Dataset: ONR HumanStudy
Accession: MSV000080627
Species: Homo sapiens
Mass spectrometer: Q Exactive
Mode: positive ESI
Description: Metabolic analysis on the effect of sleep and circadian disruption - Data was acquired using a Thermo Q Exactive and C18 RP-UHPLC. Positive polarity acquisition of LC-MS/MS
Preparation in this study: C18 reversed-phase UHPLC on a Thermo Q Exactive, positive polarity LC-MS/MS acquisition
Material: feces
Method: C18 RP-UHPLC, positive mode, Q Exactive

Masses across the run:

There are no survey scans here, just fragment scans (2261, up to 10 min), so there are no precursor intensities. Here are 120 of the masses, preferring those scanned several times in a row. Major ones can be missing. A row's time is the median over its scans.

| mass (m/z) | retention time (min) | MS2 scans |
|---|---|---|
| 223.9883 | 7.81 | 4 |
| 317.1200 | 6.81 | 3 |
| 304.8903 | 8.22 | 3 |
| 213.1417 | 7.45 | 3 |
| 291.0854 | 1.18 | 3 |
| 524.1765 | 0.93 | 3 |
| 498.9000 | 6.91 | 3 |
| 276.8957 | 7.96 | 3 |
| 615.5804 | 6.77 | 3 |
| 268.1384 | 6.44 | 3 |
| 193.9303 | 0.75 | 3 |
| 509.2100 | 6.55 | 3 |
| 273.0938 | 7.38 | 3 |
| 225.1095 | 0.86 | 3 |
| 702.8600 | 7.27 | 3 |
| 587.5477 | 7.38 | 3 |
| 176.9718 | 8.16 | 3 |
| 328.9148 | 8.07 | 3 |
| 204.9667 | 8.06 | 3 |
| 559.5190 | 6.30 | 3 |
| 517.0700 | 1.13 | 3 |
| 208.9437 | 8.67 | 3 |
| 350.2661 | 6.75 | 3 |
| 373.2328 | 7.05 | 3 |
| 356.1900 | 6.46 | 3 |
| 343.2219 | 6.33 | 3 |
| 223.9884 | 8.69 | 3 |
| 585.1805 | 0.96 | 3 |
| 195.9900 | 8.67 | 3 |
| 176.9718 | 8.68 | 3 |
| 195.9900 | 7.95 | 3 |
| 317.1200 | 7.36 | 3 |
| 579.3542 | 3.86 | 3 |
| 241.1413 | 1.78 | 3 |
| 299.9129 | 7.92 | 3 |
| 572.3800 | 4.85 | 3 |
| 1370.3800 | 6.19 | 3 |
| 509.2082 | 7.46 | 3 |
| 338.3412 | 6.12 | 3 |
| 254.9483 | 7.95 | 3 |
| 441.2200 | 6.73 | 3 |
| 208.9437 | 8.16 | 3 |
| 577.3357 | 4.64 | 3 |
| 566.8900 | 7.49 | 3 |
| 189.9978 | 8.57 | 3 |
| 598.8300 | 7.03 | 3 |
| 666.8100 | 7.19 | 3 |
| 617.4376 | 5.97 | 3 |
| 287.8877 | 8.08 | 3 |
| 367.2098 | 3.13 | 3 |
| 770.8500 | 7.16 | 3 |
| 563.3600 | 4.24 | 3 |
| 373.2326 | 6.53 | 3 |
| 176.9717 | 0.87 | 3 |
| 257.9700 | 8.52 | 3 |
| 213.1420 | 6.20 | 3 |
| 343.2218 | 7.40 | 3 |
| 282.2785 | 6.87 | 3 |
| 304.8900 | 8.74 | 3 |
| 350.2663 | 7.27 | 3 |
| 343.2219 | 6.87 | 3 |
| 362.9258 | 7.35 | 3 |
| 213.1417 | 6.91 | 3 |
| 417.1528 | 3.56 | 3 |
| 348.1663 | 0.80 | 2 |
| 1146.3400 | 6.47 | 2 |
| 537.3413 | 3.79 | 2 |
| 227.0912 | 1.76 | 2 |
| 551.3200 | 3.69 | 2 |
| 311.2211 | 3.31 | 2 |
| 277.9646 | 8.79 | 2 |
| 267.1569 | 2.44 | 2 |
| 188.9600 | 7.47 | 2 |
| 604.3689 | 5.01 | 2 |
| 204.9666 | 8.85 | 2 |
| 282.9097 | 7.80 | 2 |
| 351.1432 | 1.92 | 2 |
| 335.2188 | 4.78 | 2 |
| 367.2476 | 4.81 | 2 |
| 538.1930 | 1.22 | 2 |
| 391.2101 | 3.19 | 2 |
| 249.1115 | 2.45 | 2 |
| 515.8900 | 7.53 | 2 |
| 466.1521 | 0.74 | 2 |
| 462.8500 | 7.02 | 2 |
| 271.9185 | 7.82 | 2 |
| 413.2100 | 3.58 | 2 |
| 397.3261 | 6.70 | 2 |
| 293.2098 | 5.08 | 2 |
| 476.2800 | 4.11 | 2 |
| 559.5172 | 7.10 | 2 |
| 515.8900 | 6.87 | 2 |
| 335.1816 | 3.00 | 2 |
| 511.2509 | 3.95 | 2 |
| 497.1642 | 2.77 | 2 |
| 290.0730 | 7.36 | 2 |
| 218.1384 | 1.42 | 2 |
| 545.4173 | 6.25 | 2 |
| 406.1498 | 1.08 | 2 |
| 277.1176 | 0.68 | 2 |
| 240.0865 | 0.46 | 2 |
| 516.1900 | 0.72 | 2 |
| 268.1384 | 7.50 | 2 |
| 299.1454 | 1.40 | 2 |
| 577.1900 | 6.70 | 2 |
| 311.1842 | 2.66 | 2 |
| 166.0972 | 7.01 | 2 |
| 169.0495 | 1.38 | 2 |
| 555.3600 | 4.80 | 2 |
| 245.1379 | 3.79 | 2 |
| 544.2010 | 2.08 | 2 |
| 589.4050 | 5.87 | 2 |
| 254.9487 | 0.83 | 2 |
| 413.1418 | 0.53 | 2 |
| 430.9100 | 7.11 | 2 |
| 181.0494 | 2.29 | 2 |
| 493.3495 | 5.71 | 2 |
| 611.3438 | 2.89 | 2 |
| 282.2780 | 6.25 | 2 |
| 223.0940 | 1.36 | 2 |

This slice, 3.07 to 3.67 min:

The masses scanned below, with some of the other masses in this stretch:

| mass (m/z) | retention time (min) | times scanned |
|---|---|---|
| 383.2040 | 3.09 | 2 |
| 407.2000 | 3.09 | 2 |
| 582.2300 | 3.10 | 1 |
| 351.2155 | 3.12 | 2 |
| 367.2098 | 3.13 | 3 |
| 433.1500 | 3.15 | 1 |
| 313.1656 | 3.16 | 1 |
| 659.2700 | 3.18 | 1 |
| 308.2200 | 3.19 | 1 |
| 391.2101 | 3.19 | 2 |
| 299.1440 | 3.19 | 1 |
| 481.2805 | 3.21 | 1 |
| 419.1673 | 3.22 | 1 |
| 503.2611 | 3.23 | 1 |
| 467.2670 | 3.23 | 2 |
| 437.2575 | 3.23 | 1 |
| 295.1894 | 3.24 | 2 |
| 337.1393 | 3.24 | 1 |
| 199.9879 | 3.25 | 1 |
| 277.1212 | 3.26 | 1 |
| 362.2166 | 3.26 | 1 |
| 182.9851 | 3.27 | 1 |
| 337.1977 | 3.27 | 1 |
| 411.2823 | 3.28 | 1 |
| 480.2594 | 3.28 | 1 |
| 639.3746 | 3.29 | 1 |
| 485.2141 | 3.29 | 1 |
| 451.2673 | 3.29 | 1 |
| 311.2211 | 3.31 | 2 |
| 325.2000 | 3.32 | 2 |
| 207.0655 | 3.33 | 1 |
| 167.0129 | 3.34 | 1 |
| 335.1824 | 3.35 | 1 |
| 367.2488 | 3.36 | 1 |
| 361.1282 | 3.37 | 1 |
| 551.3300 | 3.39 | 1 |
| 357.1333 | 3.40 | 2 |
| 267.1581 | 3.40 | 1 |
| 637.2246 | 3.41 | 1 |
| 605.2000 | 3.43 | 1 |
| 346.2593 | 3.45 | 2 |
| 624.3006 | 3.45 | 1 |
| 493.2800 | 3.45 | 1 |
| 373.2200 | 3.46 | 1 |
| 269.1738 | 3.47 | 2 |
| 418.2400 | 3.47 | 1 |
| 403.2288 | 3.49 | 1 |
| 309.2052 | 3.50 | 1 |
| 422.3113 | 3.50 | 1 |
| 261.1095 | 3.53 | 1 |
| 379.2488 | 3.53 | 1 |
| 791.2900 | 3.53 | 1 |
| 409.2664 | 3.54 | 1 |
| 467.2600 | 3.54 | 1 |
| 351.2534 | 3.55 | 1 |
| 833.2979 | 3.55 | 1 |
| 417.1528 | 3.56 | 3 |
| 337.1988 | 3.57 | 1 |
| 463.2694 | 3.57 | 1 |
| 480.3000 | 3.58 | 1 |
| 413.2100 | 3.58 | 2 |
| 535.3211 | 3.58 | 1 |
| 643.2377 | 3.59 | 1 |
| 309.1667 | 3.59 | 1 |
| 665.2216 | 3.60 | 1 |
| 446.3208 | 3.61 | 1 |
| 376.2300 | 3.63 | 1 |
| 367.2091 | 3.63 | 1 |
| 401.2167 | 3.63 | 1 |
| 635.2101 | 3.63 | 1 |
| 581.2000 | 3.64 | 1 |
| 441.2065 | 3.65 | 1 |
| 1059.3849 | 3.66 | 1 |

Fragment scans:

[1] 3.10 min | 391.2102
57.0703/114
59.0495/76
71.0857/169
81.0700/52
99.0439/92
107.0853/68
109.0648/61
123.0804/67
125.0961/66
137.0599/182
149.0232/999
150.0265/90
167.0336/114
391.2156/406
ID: Best ion formula, uncertain: C20H32NaO6+.
Peak formulas, by exact mass: 57.0703 = C4H9+ | 59.0495 = C3H7O+ | 71.0857 = C5H11+ | 81.0700 = C6H9+ | 99.0439 = C5H7O2+ | 107.0853 = C8H11+ | 109.0648 = C7H9O+ | 123.0804 = C8H11O+ | 137.0599 = C8H9O2+ | 149.0232 = C8H5O3+ | 167.0336 = C8H7O4+

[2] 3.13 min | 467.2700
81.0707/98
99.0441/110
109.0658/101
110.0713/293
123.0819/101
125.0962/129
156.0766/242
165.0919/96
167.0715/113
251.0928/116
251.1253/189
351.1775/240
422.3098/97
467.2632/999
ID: Small ions: 109.0658 C7H9O+, 81.0707 C6H9+. Formula candidates: C19H39N4O9+, score 0.24. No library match.

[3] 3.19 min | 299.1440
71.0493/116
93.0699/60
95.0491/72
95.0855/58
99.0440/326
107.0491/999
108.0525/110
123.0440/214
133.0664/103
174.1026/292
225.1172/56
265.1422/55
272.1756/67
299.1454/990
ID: C13H24NaO6+; most likely C13H24O6 as [M+Na]+. No structure assigned. Another ion of the same compound would help confirm this.
Peak formulas, by exact mass: 71.0493 = C4H7O+ | 93.0699 = C7H9+ | 95.0491 = C6H7O+ | 95.0855 = C7H11+ | 99.0440 = C5H7O2+ | 107.0491 = C7H7O+ | 123.0440 = C7H7O2+ | 299.1454 = precursor

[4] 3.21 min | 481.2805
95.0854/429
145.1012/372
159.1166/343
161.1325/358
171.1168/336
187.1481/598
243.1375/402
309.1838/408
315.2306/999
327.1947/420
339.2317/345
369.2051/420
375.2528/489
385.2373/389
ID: C26H41O8+; most likely C26H40O8 as [M+H]+. No structure assigned.
Peak formulas, by exact mass: 95.0854 = C7H11+ | 145.1012 = C11H13+ | 159.1166 = C12H15+ | 161.1325 = C12H17+ | 171.1168 = C13H15+ | 187.1481 = C14H19+ | 243.1375 = C16H19O2+ | 315.2306 = C21H31O2+ loss of C5H10O6 | 339.2317 = C23H31O2+ | 369.2051 = C23H29O4+ | 375.2528 = C23H35O4+ loss of C3H6O4 | 385.2373 = C24H33O4+

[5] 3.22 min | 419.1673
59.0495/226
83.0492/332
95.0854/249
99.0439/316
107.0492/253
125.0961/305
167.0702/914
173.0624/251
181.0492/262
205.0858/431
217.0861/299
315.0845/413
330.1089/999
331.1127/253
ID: [M+H]+ of C22H26O8; best candidate, uncertain: syringaresinol, COc1cc(C2OCC3C(c4cc(OC)c(O)c(OC)c4)OCC23)cc(OC)c1O.
Chance of each structure for C22H26O8 [M+H]+: syringaresinol, COc1cc(C2OCC3C(c4cc(OC)c(O)c(OC)c4)OCC23)cc(OC)c1O, p=58% | COc1cc(O)cc(OC)c1C1OCC2C(c3c(OC)cc(O)cc3OC)OCC12, p=3% | other, p=39%
Peak formulas, by exact mass: 59.0495 = C3H7O+ | 83.0492 = C5H7O+ | 95.0854 = C7H11+ | 99.0439 = C5H7O2+ | 107.0492 = C7H7O+ | 167.0702 = C9H11O3+ | 181.0492 = C9H9O4+ | 205.0858 = C12H13O3+ | 217.0861 = C13H13O3+ | 315.0845 = C17H15O6+ loss of C5H12O2

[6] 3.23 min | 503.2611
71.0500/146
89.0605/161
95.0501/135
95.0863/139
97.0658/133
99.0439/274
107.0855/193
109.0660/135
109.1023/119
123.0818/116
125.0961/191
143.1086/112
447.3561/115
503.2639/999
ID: Appears at about the same time as scan 4, and together they fit one molecule, C26H40O8, as [M+H]+ there and [M+Na]+ here. So this ion is probably C26H40NaO8+.
Peak formulas, by exact mass: 71.0500 = C4H7O+ | 89.0605 = C4H9O2+ | 95.0501 = C6H7O+ | 95.0863 = C7H11+ | 97.0658 = C6H9O+ | 99.0439 = C5H7O2+ | 107.0855 = C8H11+ | 109.0660 = C7H9O+ | 109.1023 = C8H13+ | 123.0818 = C8H11O+ | 503.2639 = precursor

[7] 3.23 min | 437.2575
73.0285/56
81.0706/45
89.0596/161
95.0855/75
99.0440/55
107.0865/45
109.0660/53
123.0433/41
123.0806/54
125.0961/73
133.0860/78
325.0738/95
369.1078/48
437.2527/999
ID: Small ions: 109.0660 C7H9O+, 107.0865 C8H11+, 95.0855 C7H11+, 89.0596 C4H9O2+, 81.0706 C6H9+, 73.0285 C3H5O2+. No formula scored well. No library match.

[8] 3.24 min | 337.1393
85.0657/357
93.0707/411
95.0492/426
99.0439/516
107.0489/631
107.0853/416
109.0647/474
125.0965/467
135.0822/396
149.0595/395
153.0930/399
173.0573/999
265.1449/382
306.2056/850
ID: Small ions: 107.0853 C8H11+, 93.0707 C7H9+, 85.0657 C5H9O+. No formula scored well. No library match.

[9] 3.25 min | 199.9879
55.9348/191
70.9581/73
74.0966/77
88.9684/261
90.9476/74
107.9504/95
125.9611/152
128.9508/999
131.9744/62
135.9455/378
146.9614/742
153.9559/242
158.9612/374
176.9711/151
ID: Reads as inorganic or metal-containing ion.

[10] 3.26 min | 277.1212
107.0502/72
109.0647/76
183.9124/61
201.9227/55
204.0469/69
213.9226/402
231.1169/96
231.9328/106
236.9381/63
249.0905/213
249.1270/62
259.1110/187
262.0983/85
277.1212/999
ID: Ion formula C19H17O2+; adduct and structure open. This scan alone may not settle the call.

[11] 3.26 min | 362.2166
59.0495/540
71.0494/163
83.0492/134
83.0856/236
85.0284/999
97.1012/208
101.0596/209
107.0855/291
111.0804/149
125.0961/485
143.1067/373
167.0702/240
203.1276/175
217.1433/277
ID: Formula candidates: C17H32NO7+, score 0.60. Under C17H32NO7+: assigned product ions: 217.1433 C11H21O4+, 203.1276 C10H19O4+, 167.0702 C9H11O3+, 143.1067 C8H15O2+, 111.0804 C7H11O+, 107.0855 C8H11+, 101.0596 C5H9O2+, 97.1012 C7H13+, 85.0284 C4H5O2+, 83.0856 C6H11+, 83.0492 C5H7O+, 71.0494 C4H7O+, 59.0495 C3H7O+. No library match.

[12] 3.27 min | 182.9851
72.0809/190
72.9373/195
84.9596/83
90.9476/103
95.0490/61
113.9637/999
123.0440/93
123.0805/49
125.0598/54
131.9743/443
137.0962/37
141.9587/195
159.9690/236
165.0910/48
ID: Reads as inorganic or metal-containing ion.

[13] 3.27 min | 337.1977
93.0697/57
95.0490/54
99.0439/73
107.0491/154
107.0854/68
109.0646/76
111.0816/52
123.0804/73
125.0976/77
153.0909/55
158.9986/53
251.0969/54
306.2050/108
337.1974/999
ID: Small ions: 111.0816 C7H11O+, 107.0854 C8H11+, 93.0697 C7H9+. No formula scored well. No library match.

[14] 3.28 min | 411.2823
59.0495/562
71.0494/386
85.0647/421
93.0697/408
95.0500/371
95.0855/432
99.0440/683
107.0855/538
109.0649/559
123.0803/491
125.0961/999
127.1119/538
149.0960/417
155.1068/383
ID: Small ions: 107.0855 C8H11+, 95.0855 C7H11+, 95.0500 C6H7O+, 93.0697 C7H9+, 59.0495 C3H7O+. No formula scored well. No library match.

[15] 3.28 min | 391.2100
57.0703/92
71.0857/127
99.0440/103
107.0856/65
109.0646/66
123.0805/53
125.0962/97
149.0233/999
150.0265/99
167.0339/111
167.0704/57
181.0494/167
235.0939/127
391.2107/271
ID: Best ion formula, uncertain: C20H32NaO6+. This scan alone may not settle the call.
Peak formulas, by exact mass: 57.0703 = C4H9+ | 71.0857 = C5H11+ | 99.0440 = C5H7O2+ | 107.0856 = C8H11+ | 109.0646 = C7H9O+ | 123.0805 = C8H11O+ | 149.0233 = C8H5O3+ | 167.0339 = C8H7O4+ | 167.0704 = C9H11O3+ | 181.0494 = C9H9O4+ | 235.0939 = C11H16NaO4+ loss of C9H16O2 | 391.2107 = precursor

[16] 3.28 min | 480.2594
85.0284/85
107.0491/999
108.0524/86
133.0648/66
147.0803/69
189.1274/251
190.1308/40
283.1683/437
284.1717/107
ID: C25H34O8, seen as [M+NH4]+. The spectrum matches 2-[1,7-bis(4-hydroxyphenyl)heptan-3-yloxy]-6-(hydroxymethyl)oxane-3,4,5-triol, OCC1OC(OC(CCCCc2ccc(O)cc2)CCc2ccc(O)cc2)C(O)C(O)C1O (MSI level 2). Stereochemistry is not determined.
Peak formulas, by exact mass: 85.0284 = C4H5O2+ | 107.0491 = C7H7O+ | 133.0648 = C9H9O+ | 147.0803 = C10H11O+ | 189.1274 = C13H17O+ | 283.1683 = C19H23O2+ loss of C6H15NO6

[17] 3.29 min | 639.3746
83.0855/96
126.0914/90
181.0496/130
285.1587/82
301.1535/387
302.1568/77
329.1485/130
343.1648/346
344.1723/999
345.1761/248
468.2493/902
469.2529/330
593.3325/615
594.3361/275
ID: Best ion formula, uncertain: C35H51N4O7+.
Peak formulas, by exact mass: 83.0855 = C6H11+ | 126.0914 = C7H12NO+ | 285.1587 = C17H21N2O2+ | 301.1535 = C17H21N2O3+ | 329.1485 = C18H21N2O4+ | 343.1648 = C19H23N2O4+ | 344.1723 = C16H26NO7+ | 468.2493 = C26H34N3O5+ loss of C9H17NO2 | 593.3325 = C33H45N4O6+ loss of C2H6O

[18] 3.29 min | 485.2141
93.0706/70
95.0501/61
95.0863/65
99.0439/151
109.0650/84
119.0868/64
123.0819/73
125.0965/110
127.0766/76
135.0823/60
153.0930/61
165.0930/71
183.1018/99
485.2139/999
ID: Elutes with scan 16, and together they fit one molecule, C25H34O8, as [M+NH4]+ there and [M+Na]+ here. The ion is then C25H34NaO8+.
Peak formulas, by exact mass: 93.0706 = C7H9+ | 95.0501 = C6H7O+ | 95.0863 = C7H11+ | 99.0439 = C5H7O2+ | 109.0650 = C7H9O+ | 119.0868 = C9H11+ | 127.0766 = C7H11O2+ | 183.1018 = C10H15O3+ | 485.2139 = precursor

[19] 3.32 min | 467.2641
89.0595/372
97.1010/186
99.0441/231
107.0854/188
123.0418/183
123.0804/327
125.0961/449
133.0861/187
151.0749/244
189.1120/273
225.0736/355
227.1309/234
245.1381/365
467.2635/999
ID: Small ions: 107.0854 C8H11+, 97.1010 C7H13+, 89.0595 C4H9O2+. No formula scored well. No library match.

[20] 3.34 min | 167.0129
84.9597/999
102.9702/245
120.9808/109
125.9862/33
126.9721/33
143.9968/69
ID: Reads as inorganic or metal-containing ion.

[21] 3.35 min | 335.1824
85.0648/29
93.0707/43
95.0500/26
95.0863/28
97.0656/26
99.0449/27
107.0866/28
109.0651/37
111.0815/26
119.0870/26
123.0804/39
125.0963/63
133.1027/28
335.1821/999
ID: C17H28NaO5+; most likely C17H28O5 as [M+Na]+. No structure assigned.
Peak formulas, by exact mass: 85.0648 = C5H9O+ | 93.0707 = C7H9+ | 95.0500 = C6H7O+ | 95.0863 = C7H11+ | 97.0656 = C6H9O+ | 99.0449 = C5H7O2+ | 107.0866 = C8H11+ | 109.0651 = C7H9O+ | 111.0815 = C7H11O+ | 123.0804 = C8H11O+ | 335.1821 = precursor

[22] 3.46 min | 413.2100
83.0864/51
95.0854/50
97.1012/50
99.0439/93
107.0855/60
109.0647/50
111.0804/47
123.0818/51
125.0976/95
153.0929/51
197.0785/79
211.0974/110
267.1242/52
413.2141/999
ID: C19H34NaO8+; most likely C19H34O8 as [M+Na]+. No structure assigned. This scan alone may not settle the call.
Peak formulas, by exact mass: 83.0864 = C6H11+ | 95.0854 = C7H11+ | 97.1012 = C7H13+ | 99.0439 = C5H7O2+ | 107.0855 = C8H11+ | 109.0647 = C7H9O+ | 111.0804 = C7H11O+ | 197.0785 = C8H14NaO4+ | 211.0974 = C11H15O4+ | 413.2141 = precursor

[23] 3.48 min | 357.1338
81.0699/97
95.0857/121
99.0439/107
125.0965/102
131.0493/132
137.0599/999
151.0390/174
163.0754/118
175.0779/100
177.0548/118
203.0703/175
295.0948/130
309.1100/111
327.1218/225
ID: C20H21O6+; most likely C20H20O6 as [M+H]+. No structure assigned. This scan alone may not settle the call.
Chance of each structure for C20H20O6 [M+H]+: Balanophonin, COc1cc(C2Oc3c(OC)cc(C=CC=O)cc3C2CO)ccc1O, p=12% | other, p=88%
Peak formulas, by exact mass: 81.0699 = C6H9+ | 95.0857 = C7H11+ | 99.0439 = C5H7O2+ | 131.0493 = C9H7O+ | 137.0599 = C8H9O2+ | 151.0390 = C8H7O3+ | 163.0754 = C10H11O2+ loss of C10H10O4 | 177.0548 = C10H9O3+ loss of C10H12O3 | 203.0703 = C12H11O3+ loss of C8H10O3 | 295.0948 = C18H15O4+ loss of C2H6O2 | 309.1100 = C19H17O4+ loss of CH4O2 | 327.1218 = C19H19O5+ loss of CH2O

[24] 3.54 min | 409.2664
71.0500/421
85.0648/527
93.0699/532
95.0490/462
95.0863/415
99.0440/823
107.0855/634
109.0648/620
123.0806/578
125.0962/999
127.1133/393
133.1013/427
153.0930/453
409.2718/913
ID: Small ions: 133.1013 C10H13+, 107.0855 C8H11+, 95.0863 C7H11+, 93.0699 C7H9+, 71.0500 C4H7O+. No formula scored well. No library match.

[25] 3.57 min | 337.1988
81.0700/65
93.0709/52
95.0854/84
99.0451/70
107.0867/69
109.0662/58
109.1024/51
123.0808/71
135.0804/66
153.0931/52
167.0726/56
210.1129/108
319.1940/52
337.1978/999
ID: Best ion formula, uncertain: C19H29O5+. The call may need more than this one scan.
Peak formulas, by exact mass: 81.0700 = C6H9+ | 93.0709 = C7H9+ | 95.0854 = C7H11+ | 99.0451 = C5H7O2+ | 107.0867 = C8H11+ | 109.0662 = C7H9O+ | 109.1024 = C8H13+ | 123.0808 = C8H11O+ | 135.0804 = C9H11O+ | 337.1978 = precursor

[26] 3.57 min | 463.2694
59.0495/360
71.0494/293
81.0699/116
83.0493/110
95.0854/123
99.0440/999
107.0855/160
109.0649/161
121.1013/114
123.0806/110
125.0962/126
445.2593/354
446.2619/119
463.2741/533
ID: Neutral losses: H2O to 445.2593. Formula candidates: C26H39O7+, score 0.83; C27H35N4O3+, score 0.11. Under C26H39O7+: fragments: 445.2593 C26H37O6+, 123.0806 C8H11O+, 121.1013 C9H13+, 109.0649 C7H9O+, 107.0855 C8H11+, 99.0440 C5H7O2+, 95.0854 C7H11+, 83.0493 C5H7O+, 81.0699 C6H9+, 71.0494 C4H7O+, 59.0495 C3H7O+. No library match.

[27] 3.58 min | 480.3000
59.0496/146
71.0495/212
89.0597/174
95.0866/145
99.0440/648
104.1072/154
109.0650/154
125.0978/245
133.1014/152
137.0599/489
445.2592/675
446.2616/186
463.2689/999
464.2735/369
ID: Small ions: 133.1014 C10H13+, 104.1072 C5H14NO+, 95.0866 C7H11+, 89.0597 C4H9O2+, 59.0496 C3H7O+. No formula scored well. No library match.

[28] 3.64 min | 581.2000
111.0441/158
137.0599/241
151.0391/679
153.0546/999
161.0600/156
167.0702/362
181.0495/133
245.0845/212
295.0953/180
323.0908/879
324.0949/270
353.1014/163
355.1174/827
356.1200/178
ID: Best ion formula, uncertain: C31H33O11+.
Peak formulas, by exact mass: 111.0441 = C6H7O2+ | 137.0599 = C8H9O2+ | 151.0391 = C8H7O3+ | 153.0546 = C8H9O3+ | 161.0600 = C10H9O2+ | 167.0702 = C9H11O3+ | 181.0495 = C9H9O4+ | 245.0845 = C7H17O9+ | 295.0953 = C18H15O4+ | 323.0908 = C19H15O5+ | 353.1014 = C20H17O6+ | 355.1174 = C20H19O6+

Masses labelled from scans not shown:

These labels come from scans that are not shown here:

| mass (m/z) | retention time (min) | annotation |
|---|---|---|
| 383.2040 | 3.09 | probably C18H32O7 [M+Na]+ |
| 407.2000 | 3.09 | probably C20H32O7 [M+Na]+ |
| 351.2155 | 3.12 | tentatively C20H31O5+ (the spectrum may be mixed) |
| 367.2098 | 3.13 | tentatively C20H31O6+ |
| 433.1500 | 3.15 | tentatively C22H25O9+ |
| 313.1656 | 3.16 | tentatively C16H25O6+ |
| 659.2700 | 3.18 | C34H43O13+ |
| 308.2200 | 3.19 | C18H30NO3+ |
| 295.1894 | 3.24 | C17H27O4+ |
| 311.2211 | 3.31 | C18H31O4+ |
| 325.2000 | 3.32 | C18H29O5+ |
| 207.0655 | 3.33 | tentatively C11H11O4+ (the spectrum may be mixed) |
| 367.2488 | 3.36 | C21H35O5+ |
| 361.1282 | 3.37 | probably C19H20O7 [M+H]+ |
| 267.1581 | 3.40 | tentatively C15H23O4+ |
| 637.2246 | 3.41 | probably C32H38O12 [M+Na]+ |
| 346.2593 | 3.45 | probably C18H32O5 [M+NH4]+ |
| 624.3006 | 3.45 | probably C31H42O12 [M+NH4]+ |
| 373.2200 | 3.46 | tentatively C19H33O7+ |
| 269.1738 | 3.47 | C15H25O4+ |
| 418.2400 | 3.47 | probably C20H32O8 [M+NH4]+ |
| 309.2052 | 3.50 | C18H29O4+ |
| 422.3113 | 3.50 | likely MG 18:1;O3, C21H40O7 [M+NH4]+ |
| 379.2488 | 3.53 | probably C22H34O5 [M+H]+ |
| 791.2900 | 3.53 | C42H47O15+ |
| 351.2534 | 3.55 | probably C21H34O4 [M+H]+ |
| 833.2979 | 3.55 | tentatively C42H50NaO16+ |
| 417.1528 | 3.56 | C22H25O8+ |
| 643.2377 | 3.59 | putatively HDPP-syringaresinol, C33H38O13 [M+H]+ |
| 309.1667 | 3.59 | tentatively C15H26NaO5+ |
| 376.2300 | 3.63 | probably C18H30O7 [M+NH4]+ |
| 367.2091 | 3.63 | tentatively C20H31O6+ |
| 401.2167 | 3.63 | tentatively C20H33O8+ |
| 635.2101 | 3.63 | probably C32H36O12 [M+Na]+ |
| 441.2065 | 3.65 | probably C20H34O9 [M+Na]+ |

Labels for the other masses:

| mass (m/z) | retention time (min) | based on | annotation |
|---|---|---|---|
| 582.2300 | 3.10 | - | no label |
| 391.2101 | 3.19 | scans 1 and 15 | tentatively C20H32NaO6+ |
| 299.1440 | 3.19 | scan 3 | probably C13H24O6 [M+Na]+ |
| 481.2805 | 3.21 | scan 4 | probably C26H40O8 [M+H]+ |
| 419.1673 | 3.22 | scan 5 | tentatively syringaresinol, C22H26O8 [M+H]+ |
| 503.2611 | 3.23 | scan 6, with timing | probably [M+Na]+ of the molecule that gives 481.2805 (C26H40O8) |
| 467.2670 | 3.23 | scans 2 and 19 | no label |
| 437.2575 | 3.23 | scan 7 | no label |
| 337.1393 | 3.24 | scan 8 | no label |
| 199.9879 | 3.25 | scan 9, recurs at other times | probably an inorganic or metal-containing ion (perhaps background, or a peak's tail) |
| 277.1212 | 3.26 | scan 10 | probably C19H17O2+ |
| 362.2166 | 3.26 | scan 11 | no label |
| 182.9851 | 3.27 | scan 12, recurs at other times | probably an inorganic or metal-containing ion (perhaps background, or a peak's tail) |
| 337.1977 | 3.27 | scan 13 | no label |
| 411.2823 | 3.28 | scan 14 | no label |
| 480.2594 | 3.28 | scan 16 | putatively 2-[1,7-bis(4-hydroxyphenyl)heptan-3-yloxy]-6-(hydroxymethyl)oxane-3,4,5-triol or an isomer, C25H34O8 [M+NH4]+ |
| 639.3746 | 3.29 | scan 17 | tentatively C35H51N4O7+ |
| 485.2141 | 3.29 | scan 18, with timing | probably [M+Na]+ of the molecule that gives 480.2594 (C25H34O8) |
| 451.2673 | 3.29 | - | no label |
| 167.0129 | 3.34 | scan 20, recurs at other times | probably an inorganic or metal-containing ion (perhaps background, or a peak's tail) |
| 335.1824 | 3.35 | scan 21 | probably C17H28O5 [M+Na]+ |
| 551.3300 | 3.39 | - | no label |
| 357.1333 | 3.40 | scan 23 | probably C20H20O6 [M+H]+ |
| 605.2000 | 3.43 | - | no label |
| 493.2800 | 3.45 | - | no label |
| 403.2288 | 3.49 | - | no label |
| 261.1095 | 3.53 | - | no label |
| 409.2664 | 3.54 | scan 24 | no label |
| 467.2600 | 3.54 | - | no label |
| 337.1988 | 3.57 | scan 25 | tentatively C19H29O5+ |
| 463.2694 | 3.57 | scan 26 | no label |
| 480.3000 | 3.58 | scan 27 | no label |
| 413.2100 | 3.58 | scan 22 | probably C19H34O8 [M+Na]+ |
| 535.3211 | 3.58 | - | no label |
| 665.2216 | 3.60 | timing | probably [M+Na]+ of the molecule that gives 643.2377 (putatively HDPP-syringaresinol) |
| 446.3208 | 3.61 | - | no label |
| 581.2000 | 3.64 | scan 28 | tentatively C31H33O11+ |
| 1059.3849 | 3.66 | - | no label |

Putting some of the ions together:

- At 3.21 min, 2 masses probably come from one molecule, C26H40O8: 481.2805 [M+H]+ and 503.2611 [M+Na]+.
- At 3.28 min, 2 masses probably come from one molecule, putatively 2-[1,7-bis(4-hydroxyphenyl)heptan-3-yloxy]-6-(hydroxymethyl)oxane-3,4,5-triol or an isomer (C25H34O8): 480.2594 [M+NH4]+ and 485.2141 [M+Na]+.
- At 3.59 min, 2 masses probably come from one molecule, putatively HDPP-syringaresinol (C33H38O13): 643.2377 [M+H]+ and 665.2216 [M+Na]+.